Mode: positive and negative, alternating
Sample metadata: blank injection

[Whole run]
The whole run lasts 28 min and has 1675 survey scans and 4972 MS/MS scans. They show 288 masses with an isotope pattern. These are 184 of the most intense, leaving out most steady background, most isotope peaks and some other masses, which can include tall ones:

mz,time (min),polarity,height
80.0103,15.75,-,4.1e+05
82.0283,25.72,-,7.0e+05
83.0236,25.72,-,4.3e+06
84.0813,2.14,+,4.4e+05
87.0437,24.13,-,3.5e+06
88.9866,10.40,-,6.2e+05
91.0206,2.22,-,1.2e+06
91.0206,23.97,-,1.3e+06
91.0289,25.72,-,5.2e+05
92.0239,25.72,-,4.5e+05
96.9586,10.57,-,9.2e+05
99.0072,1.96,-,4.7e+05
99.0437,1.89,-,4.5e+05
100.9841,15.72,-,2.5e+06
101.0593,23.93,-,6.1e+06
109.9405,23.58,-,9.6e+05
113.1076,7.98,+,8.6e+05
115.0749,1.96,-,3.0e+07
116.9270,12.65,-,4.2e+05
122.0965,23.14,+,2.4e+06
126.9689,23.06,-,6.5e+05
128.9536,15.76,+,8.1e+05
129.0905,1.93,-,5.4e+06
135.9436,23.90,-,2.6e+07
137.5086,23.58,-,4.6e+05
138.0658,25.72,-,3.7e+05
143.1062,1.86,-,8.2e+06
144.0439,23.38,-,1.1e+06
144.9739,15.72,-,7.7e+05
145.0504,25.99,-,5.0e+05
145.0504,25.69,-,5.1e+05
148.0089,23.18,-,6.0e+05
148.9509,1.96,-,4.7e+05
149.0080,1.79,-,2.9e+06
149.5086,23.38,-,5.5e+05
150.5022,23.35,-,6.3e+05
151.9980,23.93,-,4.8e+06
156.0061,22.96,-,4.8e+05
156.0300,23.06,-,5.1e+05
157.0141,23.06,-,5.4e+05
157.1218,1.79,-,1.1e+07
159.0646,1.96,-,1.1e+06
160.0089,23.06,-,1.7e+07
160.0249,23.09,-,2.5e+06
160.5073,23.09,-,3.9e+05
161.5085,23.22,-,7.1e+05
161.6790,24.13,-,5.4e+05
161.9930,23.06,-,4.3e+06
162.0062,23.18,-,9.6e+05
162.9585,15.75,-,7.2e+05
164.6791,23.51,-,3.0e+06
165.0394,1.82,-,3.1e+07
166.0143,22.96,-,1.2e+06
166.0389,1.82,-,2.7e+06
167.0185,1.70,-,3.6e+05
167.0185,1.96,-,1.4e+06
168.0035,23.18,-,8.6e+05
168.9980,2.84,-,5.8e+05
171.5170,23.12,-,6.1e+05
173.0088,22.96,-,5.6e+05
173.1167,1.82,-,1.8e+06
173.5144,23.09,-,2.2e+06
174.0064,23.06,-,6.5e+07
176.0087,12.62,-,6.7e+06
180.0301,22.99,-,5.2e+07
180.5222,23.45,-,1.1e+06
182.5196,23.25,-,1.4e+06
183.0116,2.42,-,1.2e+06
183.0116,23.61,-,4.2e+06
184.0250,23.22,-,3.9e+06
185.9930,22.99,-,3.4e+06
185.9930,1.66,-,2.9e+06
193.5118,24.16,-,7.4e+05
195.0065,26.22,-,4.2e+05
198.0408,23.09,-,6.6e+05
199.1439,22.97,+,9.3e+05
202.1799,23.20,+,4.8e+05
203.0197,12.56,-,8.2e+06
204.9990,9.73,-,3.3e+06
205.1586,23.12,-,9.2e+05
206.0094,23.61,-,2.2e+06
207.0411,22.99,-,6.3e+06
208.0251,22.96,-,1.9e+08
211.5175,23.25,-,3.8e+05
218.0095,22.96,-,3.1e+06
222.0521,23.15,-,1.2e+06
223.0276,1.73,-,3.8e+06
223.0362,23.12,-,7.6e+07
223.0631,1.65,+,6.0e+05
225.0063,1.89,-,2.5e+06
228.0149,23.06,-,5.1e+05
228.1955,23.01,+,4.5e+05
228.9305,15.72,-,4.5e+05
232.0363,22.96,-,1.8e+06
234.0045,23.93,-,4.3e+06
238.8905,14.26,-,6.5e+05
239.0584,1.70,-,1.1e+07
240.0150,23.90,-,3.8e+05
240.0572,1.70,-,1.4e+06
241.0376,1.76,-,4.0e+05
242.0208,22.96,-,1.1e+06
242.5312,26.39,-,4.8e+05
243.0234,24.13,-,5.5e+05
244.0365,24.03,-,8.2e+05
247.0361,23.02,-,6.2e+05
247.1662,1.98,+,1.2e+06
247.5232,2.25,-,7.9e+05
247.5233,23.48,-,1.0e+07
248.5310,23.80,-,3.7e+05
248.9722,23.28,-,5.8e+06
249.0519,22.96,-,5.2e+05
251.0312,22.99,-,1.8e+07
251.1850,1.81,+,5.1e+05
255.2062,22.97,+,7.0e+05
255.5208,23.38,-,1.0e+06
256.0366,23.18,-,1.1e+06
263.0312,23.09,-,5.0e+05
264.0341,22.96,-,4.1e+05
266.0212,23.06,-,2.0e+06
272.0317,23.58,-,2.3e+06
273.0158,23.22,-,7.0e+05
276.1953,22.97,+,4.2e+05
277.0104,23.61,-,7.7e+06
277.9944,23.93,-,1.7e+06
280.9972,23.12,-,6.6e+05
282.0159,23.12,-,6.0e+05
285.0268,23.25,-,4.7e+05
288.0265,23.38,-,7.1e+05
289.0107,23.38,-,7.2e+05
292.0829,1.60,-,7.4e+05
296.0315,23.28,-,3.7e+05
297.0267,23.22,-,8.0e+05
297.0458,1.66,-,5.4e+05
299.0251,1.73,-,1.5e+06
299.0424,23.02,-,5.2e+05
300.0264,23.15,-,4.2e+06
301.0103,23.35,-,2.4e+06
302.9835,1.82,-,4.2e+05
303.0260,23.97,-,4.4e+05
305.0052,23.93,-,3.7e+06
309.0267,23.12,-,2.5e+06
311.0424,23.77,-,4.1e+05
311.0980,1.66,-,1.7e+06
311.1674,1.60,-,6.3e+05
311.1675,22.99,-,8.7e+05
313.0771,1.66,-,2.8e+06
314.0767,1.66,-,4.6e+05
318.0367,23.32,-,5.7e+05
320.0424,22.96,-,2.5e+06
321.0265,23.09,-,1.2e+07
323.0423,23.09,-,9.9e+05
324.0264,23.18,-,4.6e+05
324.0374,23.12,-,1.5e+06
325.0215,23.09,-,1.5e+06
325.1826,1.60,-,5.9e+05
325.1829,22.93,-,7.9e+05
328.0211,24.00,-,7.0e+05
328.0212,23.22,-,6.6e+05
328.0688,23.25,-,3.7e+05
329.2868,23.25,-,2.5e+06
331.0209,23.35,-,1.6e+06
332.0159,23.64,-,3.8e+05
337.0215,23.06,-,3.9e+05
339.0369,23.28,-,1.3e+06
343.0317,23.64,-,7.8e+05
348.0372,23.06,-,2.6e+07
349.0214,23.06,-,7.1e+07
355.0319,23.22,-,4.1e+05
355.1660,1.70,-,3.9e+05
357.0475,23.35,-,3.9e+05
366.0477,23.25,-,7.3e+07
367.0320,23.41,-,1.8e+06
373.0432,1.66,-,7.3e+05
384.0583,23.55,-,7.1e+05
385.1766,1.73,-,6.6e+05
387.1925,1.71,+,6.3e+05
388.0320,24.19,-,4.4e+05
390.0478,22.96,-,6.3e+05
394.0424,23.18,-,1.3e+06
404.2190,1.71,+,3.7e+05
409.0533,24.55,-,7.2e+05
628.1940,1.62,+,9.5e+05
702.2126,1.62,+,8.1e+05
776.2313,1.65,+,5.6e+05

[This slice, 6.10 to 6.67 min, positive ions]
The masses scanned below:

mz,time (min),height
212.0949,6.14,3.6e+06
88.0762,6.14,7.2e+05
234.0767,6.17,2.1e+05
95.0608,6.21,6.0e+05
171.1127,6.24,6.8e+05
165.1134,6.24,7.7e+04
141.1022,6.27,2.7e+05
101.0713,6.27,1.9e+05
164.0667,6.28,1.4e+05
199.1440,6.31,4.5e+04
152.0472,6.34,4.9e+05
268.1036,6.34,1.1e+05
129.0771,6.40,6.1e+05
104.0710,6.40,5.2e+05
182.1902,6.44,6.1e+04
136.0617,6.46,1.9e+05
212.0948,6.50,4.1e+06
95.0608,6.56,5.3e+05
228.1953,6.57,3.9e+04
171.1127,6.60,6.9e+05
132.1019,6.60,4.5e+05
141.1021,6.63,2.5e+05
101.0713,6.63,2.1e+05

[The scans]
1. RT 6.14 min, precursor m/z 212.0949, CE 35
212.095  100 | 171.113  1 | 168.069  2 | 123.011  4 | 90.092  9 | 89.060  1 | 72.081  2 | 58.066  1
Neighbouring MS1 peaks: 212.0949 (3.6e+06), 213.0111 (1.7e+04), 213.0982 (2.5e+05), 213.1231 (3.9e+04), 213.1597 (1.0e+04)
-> Composition C7H18NO4S+; not identified further. Likely class: Organic sulfonic acids and derivatives.
Fragment ions:
m/z 212.095 precursor
m/z 168.069 C5H14NO3S+ loss of C2H4O
m/z 123.011 C3H7O3S+ loss of C4H11NO
m/z 90.092 C4H12NO+ loss of C3H6O3S
m/z 89.060 C4H9O2+ loss of C3H9NO2S
m/z 72.081 C4H10N+ loss of C3H8O4S
m/z 58.066 C3H8N+ loss of C4H10O4S

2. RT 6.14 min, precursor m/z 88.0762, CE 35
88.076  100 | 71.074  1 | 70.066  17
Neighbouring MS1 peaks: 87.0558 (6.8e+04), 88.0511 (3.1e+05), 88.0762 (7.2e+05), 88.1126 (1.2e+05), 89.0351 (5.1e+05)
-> C4H10NO+; most likely C4H9NO as [M+H]+. No structure assigned.
Fragment ions:
m/z 88.076 precursor
m/z 70.066 C4H8N+ loss of H2O

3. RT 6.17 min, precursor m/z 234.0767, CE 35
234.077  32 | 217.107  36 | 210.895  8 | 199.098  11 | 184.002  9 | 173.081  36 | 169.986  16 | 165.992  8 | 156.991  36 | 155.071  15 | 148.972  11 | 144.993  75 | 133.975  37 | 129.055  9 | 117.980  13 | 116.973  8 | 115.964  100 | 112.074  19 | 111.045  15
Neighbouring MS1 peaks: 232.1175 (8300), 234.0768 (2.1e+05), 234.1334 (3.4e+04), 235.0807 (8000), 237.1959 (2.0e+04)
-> Composition C7H17NNaO4S+; not identified further. Another ion of the same compound would help confirm this. Much of the strong signal is not assigned to this ion.

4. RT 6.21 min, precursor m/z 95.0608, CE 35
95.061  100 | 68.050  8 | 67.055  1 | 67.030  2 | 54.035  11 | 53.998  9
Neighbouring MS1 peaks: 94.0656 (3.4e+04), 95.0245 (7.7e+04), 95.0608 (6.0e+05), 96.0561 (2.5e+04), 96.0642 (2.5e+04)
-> Composition C5H7N2+; not identified further.
Fragment ions:
m/z 95.061 precursor
m/z 68.050 C4H6N+ loss of HCN
m/z 67.030 C3H3N2+ loss of C2H4
m/z 54.035 C3H4N+ loss of C2H3N

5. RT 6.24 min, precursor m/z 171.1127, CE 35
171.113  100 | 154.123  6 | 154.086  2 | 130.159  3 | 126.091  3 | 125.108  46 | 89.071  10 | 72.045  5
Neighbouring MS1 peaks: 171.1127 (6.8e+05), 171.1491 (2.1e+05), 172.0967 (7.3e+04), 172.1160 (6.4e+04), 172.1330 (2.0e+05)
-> Composition C8H15N2O2+; not identified further.
Chance of each structure for C8H14N2O2 [M+H]+:
2-methyl-5-propan-2-yl-2,5-dihydropyrazine-3,6-diol, CC1N=C(O)C(C(C)C)N=C1O, p=0.10
1,5-diazecane-2,6-dione, O=C1CCCCNC(=O)CCN1, p=0.05
not listed, p=0.85
Fragment ions:
m/z 171.113 precursor
m/z 154.086 C8H12NO2+ loss of NH3
m/z 126.091 C7H12NO+ loss of CH3NO
m/z 125.108 C7H13N2+ loss of CH2O2
m/z 89.071 C3H9N2O+ loss of C5H6O
m/z 72.045 C3H6NO+ loss of C5H9NO

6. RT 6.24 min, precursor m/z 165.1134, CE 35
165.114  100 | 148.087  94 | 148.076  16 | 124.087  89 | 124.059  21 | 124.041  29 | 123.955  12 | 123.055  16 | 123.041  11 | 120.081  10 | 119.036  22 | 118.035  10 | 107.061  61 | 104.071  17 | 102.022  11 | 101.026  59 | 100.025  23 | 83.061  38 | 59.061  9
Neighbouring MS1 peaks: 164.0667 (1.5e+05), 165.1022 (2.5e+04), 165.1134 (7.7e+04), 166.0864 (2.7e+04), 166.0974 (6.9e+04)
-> Ion formula probably C8H13N4+. The call may need more than this one scan. The spectrum may be mixed.
Fragment ions:
m/z 165.114 precursor
m/z 148.087 C8H10N3+ loss of NH3
m/z 124.087 C6H10N3+ loss of C2H3N
m/z 107.061 C6H7N2+ loss of C2H6N2
m/z 83.061 C4H7N2+ loss of C4H6N2
m/z 59.061 C2H7N2+ loss of C6H6N2

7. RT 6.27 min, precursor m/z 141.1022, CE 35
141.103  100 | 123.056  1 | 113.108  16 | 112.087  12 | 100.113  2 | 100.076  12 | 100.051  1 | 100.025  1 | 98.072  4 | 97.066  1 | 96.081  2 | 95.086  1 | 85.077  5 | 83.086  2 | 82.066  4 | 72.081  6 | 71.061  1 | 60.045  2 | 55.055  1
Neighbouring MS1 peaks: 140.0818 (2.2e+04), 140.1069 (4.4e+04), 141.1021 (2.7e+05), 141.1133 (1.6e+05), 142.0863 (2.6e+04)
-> Composition C7H13N2O+; not identified further.
Fragment ions:
m/z 141.103 precursor
m/z 113.108 C6H13N2+ loss of CO
m/z 100.076 C5H10NO+ loss of C2H3N
m/z 97.066 C6H9O+ loss of CH4N2
m/z 96.081 C6H10N+ loss of CH3NO
m/z 85.077 C4H9N2+ loss of C3H4O
m/z 83.086 C6H11+ loss of CH2N2O
m/z 82.066 C5H8N+ loss of C2H5NO
m/z 72.081 C4H10N+ loss of C3H3NO
m/z 71.061 C3H7N2+ loss of C4H6O
m/z 60.045 C2H6NO+ loss of C5H7N
m/z 55.055 C4H7+ loss of C3H6N2O

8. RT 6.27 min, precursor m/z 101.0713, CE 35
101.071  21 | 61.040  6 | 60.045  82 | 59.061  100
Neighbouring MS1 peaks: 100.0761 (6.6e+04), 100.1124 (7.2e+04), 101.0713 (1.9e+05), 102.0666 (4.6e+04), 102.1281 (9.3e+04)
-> Composition C4H9N2O+; not identified further.
Fragment ions:
m/z 101.071 precursor
m/z 60.045 C2H6NO+ loss of C2H3N
m/z 59.061 C2H7N2+ loss of C2H2O

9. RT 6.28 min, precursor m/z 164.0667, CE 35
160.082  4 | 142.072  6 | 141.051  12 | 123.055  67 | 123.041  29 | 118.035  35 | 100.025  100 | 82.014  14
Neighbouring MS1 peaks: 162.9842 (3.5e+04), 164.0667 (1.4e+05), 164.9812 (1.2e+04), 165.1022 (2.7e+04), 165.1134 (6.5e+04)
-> Reads as magnesium adduct ion (MgC6H10N3O+).

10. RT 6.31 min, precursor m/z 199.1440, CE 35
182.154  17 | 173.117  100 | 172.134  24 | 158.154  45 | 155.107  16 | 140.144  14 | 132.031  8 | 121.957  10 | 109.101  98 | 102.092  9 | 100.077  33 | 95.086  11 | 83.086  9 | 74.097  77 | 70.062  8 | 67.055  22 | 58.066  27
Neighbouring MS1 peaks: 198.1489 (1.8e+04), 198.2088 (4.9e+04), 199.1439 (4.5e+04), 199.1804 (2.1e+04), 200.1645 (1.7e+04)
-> Composition C10H19N2O2+; not identified further. The spectrum may be mixed.
Fragment ions:
m/z 172.134 C9H18NO2+ loss of HCN
m/z 155.107 C9H15O2+ loss of CH4N2
m/z 140.144 C9H18N+ loss of CHNO2
m/z 109.101 C8H13+ loss of C2H6N2O2
m/z 102.092 C5H12NO+ loss of C5H7NO
m/z 100.077 C5H10NO+ loss of C5H9NO
m/z 95.086 C7H11+ loss of C3H8N2O2
m/z 83.086 C6H11+ loss of C4H8N2O2
m/z 74.097 C4H12N+ loss of C6H7NO2
m/z 67.055 C5H7+ loss of C5H12N2O2
m/z 58.066 C3H8N+ loss of C7H11NO2

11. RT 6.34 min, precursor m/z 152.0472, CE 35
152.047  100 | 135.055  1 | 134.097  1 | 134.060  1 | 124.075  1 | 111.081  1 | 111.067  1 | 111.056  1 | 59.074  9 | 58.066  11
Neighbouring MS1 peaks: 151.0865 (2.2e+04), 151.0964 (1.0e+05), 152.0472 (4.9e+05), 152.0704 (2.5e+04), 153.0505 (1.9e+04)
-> Tentatively Caprolactam, OC1=NCCCCC1 (C6H11NO, [M+K]+). Another ion of the same compound would help confirm this.
Fragment ions:
m/z 152.047 precursor
m/z 58.066 C3H8N+ loss of C3H3KO

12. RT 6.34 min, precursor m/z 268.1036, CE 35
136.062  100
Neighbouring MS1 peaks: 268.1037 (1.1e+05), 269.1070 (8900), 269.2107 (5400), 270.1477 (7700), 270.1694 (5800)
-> Precursor loses C5H8O4 to 136.062. Ranked ion formulas (unconfirmed): C9H18NO8+ 0.66. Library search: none.

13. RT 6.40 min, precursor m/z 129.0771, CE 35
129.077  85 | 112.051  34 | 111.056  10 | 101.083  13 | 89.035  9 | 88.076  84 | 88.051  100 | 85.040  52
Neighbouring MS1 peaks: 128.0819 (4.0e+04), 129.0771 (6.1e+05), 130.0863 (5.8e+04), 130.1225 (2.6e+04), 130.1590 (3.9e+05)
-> Composition C4H9N4O+; not identified further. Likely class: Carboxylic acids and derivatives.
Fragment ions:
m/z 129.077 precursor
m/z 112.051 C4H6N3O+ loss of NH3
m/z 85.040 C3H5N2O+ loss of CH4N2

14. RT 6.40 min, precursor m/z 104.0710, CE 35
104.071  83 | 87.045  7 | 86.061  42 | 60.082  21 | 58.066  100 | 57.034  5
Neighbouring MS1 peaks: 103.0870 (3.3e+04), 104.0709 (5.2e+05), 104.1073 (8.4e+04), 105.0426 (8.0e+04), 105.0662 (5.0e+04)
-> Tentatively 3-aminoisobutanoic acid, CC(CN)C(=O)O or a related isomer (C4H9NO2, [M+H]+).
Chance of each structure for C4H9NO2 [M+H]+:
3-aminoisobutanoic acid, CC(CN)C(=O)O, p=0.35
not listed, p=0.65
Fragment ions:
m/z 104.071 precursor
m/z 87.045 C4H7O2+ loss of NH3
m/z 86.061 C4H8NO+ loss of H2O
m/z 60.082 C3H10N+ loss of CO2
m/z 58.066 C3H8N+ loss of CH2O2
m/z 57.034 C3H5O+ loss of CH5NO

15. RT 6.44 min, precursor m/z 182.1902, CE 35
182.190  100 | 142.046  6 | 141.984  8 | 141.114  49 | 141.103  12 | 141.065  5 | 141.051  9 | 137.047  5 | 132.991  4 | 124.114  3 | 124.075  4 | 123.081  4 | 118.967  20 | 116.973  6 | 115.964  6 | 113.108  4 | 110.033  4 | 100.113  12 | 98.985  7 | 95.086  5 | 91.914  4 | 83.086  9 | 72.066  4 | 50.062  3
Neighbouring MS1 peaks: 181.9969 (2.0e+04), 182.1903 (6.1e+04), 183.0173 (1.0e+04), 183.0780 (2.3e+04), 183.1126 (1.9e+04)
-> Ion formula probably C12H24N+. The spectrum may be mixed.

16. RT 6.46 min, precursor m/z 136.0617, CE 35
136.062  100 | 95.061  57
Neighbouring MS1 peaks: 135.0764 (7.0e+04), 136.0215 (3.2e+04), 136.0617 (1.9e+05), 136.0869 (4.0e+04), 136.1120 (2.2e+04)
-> Ion formula probably C5H6N5+. The call may need more than this one scan.

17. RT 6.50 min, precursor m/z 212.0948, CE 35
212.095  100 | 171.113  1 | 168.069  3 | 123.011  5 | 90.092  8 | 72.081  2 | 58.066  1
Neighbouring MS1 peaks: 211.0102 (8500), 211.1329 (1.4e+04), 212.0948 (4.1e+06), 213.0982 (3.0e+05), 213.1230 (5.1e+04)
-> Composition C7H18NO4S+; not identified further. Likely class: Organic sulfonic acids and derivatives.
Fragment ions:
m/z 212.095 precursor
m/z 168.069 C5H14NO3S+ loss of C2H4O
m/z 123.011 C3H7O3S+ loss of C4H11NO
m/z 90.092 C4H12NO+ loss of C3H6O3S
m/z 72.081 C4H10N+ loss of C3H8O4S
m/z 58.066 C3H8N+ loss of C4H10O4S

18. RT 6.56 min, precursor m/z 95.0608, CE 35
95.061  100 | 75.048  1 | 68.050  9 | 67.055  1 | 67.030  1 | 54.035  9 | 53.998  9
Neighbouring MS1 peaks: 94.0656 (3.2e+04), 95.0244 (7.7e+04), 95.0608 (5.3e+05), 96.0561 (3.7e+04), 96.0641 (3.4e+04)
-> Composition C5H7N2+; not identified further.
Fragment ions:
m/z 95.061 precursor
m/z 68.050 C4H6N+ loss of HCN
m/z 67.030 C3H3N2+ loss of C2H4
m/z 54.035 C3H4N+ loss of C2H3N

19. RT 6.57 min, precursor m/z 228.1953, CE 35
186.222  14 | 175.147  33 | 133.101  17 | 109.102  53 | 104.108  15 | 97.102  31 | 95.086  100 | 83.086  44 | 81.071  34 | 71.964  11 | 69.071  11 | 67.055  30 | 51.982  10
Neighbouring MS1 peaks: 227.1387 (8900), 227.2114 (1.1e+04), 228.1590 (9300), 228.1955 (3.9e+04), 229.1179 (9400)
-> C13H26NO2+; most likely C13H25NO2 as [M+H]+. No structure assigned.
Fragment ions:
m/z 133.101 C10H13+
m/z 109.102 C8H13+ loss of C5H13NO2
m/z 104.108 C5H14NO+ loss of C8H12O
m/z 97.102 C7H13+ loss of C6H13NO2
m/z 95.086 C7H11+ loss of C6H15NO2
m/z 83.086 C6H11+ loss of C7H15NO2
m/z 81.071 C6H9+ loss of C7H17NO2
m/z 69.071 C5H9+ loss of C8H17NO2
m/z 67.055 C5H7+ loss of C8H19NO2

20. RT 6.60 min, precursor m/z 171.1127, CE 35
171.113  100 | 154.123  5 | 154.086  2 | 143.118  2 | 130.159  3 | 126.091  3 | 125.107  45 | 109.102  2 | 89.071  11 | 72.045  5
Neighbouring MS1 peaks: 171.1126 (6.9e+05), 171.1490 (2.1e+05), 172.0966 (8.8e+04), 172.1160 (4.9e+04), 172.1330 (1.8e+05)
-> Composition C8H15N2O2+; not identified further.
Fragment ions:
m/z 171.113 precursor
m/z 154.086 C8H12NO2+ loss of NH3
m/z 143.118 C7H15N2O+ loss of CO
m/z 126.091 C7H12NO+ loss of CH3NO
m/z 125.107 C7H13N2+ loss of CH2O2
m/z 89.071 C3H9N2O+ loss of C5H6O
m/z 72.045 C3H6NO+ loss of C5H9NO

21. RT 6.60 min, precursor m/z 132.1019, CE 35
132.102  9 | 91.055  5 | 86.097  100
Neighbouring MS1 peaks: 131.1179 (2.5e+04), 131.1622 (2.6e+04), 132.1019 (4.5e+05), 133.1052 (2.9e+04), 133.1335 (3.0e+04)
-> Tentatively Isoleucine, CCC(C)C(N)C(=O)O or a related isomer (C6H13NO2, [M+H]+). Likely class: Carboxylic acids and derivatives.
Chance of each structure for C6H13NO2 [M+H]+:
Isoleucine, CCC(C)C(N)C(=O)O, p=0.26
Leucine, CC(C)CC(N)C(=O)O, p=0.09
Norleucine, CCCCC(N)C(=O)O, p=0.03
not listed, p=0.62
Fragment ions:
m/z 132.102 precursor
m/z 86.097 C5H12N+ loss of CH2O2

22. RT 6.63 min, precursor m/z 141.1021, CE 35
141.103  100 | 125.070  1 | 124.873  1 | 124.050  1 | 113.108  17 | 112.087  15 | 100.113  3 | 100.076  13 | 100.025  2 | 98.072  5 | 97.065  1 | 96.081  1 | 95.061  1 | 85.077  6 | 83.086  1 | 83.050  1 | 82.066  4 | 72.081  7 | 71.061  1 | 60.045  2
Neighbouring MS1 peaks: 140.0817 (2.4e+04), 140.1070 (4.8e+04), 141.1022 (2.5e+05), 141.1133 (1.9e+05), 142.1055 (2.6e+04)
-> Composition C7H13N2O+; not identified further.
Fragment ions:
m/z 141.103 precursor
m/z 113.108 C6H13N2+ loss of CO
m/z 100.076 C5H10NO+ loss of C2H3N
m/z 97.065 C6H9O+ loss of CH4N2
m/z 96.081 C6H10N+ loss of CH3NO
m/z 95.061 C5H7N2+ loss of C2H6O
m/z 85.077 C4H9N2+ loss of C3H4O
m/z 83.086 C6H11+ loss of CH2N2O
m/z 83.050 C5H7O+ loss of C2H6N2
m/z 82.066 C5H8N+ loss of C2H5NO
m/z 72.081 C4H10N+ loss of C3H3NO
m/z 71.061 C3H7N2+ loss of C4H6O
m/z 60.045 C2H6NO+ loss of C5H7N

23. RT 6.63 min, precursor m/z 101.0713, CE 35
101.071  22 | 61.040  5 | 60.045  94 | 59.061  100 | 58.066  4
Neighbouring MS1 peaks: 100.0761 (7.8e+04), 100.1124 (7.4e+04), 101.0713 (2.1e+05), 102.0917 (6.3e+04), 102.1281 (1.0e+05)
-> Ion formula probably C4H9N2O+.
Fragment ions:
m/z 101.071 precursor
m/z 60.045 C2H6NO+ loss of C2H3N
m/z 59.061 C2H7N2+ loss of C2H2O
m/z 58.066 C3H8N+ loss of HNCO

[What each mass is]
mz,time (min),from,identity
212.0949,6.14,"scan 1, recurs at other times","C7H18NO4S+ (perhaps background, or a peak's tail)"
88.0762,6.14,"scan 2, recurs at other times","probably C4H9NO [M+H]+ (perhaps background, or a peak's tail)"
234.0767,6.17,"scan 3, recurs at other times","probably C7H17NNaO4S+ (the spectrum may be mixed) (perhaps background, or a peak's tail)"
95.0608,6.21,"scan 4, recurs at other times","C5H7N2+ (perhaps background, or a peak's tail)"
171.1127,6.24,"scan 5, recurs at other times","C8H15N2O2+ (perhaps background, or a peak's tail)"
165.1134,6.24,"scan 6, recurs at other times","tentatively C8H13N4+ (the spectrum may be mixed) (perhaps background, or a peak's tail)"
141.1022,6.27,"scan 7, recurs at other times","C7H13N2O+ (perhaps background, or a peak's tail)"
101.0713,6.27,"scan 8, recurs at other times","C4H9N2O+ (perhaps background, or a peak's tail)"
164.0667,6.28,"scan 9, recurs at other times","probably a magnesium adduct ion (perhaps background, or a peak's tail)"
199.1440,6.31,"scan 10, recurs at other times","C10H19N2O2+ (the spectrum may be mixed) (perhaps background, or a peak's tail)"
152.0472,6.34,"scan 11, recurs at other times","tentatively Caprolactam, C6H11NO [M+K]+, usually a lab contaminant (perhaps background, or a peak's tail)"
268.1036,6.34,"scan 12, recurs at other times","unknown (perhaps background, or a peak's tail)"
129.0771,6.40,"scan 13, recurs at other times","C4H9N4O+ (perhaps background, or a peak's tail)"
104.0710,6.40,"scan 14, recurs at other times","tentatively 3-aminoisobutanoic acid or an isomer, C4H9NO2 [M+H]+ (perhaps background, or a peak's tail)"
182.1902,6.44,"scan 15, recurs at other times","tentatively C12H24N+ (the spectrum may be mixed) (perhaps background, or a peak's tail)"
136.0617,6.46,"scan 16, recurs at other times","tentatively C5H6N5+ (perhaps background, or a peak's tail)"
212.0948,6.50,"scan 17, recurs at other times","C7H18NO4S+ (perhaps background, or a peak's tail)"
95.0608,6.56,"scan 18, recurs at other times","C5H7N2+ (perhaps background, or a peak's tail)"
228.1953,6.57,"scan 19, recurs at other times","probably C13H25NO2 [M+H]+ (perhaps background, or a peak's tail)"
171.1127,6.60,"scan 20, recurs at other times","C8H15N2O2+ (perhaps background, or a peak's tail)"
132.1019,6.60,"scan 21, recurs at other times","tentatively Isoleucine or an isomer, C6H13NO2 [M+H]+ (perhaps background, or a peak's tail)"
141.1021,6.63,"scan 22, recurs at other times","C7H13N2O+ (perhaps background, or a peak's tail)"
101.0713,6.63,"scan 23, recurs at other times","tentatively C4H9N2O+ (perhaps background, or a peak's tail)"